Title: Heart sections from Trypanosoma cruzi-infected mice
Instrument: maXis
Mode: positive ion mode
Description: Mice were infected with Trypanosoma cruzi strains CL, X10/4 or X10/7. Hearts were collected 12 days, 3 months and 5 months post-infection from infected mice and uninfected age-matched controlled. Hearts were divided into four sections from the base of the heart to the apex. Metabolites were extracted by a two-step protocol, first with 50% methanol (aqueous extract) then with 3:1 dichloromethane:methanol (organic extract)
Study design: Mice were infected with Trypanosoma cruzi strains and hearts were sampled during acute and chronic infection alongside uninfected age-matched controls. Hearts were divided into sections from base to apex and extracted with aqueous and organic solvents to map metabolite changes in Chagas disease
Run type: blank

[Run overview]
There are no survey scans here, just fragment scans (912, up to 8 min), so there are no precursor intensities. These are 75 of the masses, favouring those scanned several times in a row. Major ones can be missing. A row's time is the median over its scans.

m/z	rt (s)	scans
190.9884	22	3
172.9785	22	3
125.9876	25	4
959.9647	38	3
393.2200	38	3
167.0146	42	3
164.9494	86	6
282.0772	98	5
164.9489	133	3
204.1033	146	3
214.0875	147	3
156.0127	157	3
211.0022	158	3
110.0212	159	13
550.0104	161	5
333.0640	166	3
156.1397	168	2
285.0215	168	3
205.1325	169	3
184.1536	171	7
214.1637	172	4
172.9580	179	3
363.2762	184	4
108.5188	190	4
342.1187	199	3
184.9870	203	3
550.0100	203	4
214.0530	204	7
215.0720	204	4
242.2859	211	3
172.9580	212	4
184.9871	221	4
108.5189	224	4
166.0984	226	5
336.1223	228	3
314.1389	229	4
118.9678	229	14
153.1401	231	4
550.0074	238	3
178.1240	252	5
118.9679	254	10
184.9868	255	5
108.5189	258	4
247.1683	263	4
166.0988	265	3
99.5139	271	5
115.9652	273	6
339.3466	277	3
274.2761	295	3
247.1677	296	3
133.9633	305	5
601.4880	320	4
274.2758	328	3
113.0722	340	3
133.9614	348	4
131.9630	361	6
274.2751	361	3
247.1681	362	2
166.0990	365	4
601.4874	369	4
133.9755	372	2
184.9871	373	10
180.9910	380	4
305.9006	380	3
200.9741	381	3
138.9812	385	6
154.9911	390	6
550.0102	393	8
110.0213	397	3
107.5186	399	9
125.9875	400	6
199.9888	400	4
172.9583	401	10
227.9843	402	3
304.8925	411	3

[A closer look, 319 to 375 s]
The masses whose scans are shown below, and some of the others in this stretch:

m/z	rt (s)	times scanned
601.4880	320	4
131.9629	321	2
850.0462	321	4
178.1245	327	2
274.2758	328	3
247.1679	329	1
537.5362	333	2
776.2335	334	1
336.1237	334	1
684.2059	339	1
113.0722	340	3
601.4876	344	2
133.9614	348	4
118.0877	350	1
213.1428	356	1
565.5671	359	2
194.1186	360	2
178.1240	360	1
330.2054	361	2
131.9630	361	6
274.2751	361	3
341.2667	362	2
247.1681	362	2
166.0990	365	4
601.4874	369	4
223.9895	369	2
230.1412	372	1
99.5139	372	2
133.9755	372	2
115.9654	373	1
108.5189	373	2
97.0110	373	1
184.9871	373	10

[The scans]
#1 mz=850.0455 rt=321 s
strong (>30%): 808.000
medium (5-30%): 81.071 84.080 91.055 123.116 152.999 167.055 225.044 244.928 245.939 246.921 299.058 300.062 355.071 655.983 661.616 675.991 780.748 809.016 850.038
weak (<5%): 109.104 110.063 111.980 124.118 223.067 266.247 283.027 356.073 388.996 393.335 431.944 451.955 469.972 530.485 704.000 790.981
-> Neutral losses: C3H6 to 808.000.

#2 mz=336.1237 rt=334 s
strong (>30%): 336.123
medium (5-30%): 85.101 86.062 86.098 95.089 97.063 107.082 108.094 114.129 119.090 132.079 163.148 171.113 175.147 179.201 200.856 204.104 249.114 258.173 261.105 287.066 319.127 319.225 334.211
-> Tentative composition C18H19NNaO4+. Another ion of the same compound would help confirm this.

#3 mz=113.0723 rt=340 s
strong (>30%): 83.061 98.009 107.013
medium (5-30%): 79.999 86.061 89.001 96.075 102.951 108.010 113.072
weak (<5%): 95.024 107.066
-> Neutral losses: CH2O to 83.061.

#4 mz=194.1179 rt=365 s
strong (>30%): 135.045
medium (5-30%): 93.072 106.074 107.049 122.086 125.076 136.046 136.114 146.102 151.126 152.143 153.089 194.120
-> The ion is C11H16NO2+. This scan alone may not settle the call. Confidence 0.98.
Peak assignments: m/z 107.049 C7H7O+ (loss of C4H9NO) | m/z 135.045 C8H7O2+ (loss of C3H9N) | m/z 136.114 C9H14N+ (loss of C2H2O2) | m/z 194.120 precursor
Ranked candidates: (4-carboxyphenyl)methyl-trimethylazanium, C[N+](C)(C)Cc1ccc(C(=O)O)cc1 as [M]+, p=0.13 | 2-phenyl-2-(trimethylazaniumyl)acetate, C[N+](C)(C)C(C(=O)[O-])c1ccccc1 as [M+H]+, p=0.03 | C[N+](C)(C)CC(=O)c1ccc(O)cc1 as [M]+ (in silico), p=0.03 | something else, p=0.81

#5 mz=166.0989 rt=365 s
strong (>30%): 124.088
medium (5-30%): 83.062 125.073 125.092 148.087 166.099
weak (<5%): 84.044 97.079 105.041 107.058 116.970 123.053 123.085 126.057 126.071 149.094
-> Likely formula C8H11N3O ([M+H]+, ion C8H12N3O+). This scan alone may not settle the call. Confidence 0.89.
Peak assignments: m/z 84.044 C4H6NO+ (loss of C4H6N2) | m/z 124.088 C6H10N3+ (loss of C2H2O) | m/z 148.087 C8H10N3+ (loss of H2O) | m/z 166.099 precursor

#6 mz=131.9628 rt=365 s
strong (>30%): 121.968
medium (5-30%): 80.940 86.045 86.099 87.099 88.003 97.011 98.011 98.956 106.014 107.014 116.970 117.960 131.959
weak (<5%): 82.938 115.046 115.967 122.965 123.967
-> Likely inorganic or metal-containing ion. This scan alone may not settle the call. Confidence 0.78.

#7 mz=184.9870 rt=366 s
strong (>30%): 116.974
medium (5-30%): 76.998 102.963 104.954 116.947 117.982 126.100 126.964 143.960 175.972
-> Likely inorganic or metal-containing ion. This scan alone may not settle the call. Confidence 0.75.

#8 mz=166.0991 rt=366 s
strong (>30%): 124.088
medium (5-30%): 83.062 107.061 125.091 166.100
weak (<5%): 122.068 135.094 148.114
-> Likely formula C8H11N3O ([M+H]+, ion C8H12N3O+).

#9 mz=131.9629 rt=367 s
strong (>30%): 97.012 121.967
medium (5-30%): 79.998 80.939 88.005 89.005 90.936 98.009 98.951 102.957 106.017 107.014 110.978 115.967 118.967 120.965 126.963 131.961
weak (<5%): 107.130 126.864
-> Likely inorganic or metal-containing ion. This scan alone may not settle the call. Confidence 0.76.

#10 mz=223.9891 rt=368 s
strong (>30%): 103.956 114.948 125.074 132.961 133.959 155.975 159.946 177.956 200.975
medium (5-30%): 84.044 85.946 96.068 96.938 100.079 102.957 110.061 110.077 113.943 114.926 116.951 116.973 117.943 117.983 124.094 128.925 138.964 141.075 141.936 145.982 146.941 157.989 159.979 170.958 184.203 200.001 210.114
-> Likely inorganic or metal-containing ion. This scan alone may not settle the call. Confidence 0.78.

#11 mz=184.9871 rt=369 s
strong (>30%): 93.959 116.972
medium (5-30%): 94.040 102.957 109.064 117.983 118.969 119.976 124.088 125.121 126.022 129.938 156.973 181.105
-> Likely inorganic or metal-containing ion. This scan alone may not settle the call. Confidence 0.78.

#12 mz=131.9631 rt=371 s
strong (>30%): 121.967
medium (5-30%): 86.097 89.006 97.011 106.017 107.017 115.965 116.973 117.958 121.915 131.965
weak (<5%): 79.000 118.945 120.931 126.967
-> Likely inorganic or metal-containing ion. This scan alone may not settle the call. Confidence 0.71.

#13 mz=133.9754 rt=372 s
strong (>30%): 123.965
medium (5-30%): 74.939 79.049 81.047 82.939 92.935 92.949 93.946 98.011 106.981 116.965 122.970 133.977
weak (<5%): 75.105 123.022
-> Likely inorganic or metal-containing ion. This scan alone may not settle the call. Confidence 0.78.

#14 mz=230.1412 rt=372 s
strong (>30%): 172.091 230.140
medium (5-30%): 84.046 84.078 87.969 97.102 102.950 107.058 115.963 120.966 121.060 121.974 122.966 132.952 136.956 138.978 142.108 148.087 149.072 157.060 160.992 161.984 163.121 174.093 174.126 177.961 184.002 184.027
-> Tentative composition C12H16N5+. Another ion of the same compound would help confirm this. Some main peaks are unassigned, so the spectrum may be mixed.

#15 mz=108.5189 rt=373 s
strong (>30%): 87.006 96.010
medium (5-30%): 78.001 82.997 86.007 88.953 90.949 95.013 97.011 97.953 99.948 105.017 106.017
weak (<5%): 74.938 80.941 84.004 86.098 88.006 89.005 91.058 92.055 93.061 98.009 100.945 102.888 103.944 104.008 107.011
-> Unassigned.

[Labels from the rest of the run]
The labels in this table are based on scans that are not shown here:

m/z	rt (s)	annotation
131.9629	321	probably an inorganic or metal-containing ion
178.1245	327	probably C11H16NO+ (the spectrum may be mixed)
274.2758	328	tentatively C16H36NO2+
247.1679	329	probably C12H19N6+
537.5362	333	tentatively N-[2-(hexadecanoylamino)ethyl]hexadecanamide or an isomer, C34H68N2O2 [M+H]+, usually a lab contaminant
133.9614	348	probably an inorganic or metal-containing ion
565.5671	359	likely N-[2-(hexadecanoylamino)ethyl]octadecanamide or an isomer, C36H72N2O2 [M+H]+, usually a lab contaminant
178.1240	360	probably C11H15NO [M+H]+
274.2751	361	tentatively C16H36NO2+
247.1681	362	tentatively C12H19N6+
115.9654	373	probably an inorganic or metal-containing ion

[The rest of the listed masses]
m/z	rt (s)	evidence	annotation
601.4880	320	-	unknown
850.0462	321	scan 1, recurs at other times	unknown (perhaps background, or a peak's tail)
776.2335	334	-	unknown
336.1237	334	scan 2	tentatively C18H19NNaO4+
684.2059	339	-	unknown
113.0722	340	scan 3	unknown
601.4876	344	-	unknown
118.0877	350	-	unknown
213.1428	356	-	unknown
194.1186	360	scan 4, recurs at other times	probably C11H16NO2+ (perhaps background, or a peak's tail)
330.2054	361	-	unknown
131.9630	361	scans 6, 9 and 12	probably an inorganic or metal-containing ion
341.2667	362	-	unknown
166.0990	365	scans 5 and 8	probably C8H11N3O [M+H]+
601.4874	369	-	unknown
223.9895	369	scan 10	probably an inorganic or metal-containing ion
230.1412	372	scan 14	tentatively C12H16N5+ (the spectrum may be mixed)
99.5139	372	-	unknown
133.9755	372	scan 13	probably an inorganic or metal-containing ion
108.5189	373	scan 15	unknown
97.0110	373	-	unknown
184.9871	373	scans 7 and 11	probably an inorganic or metal-containing ion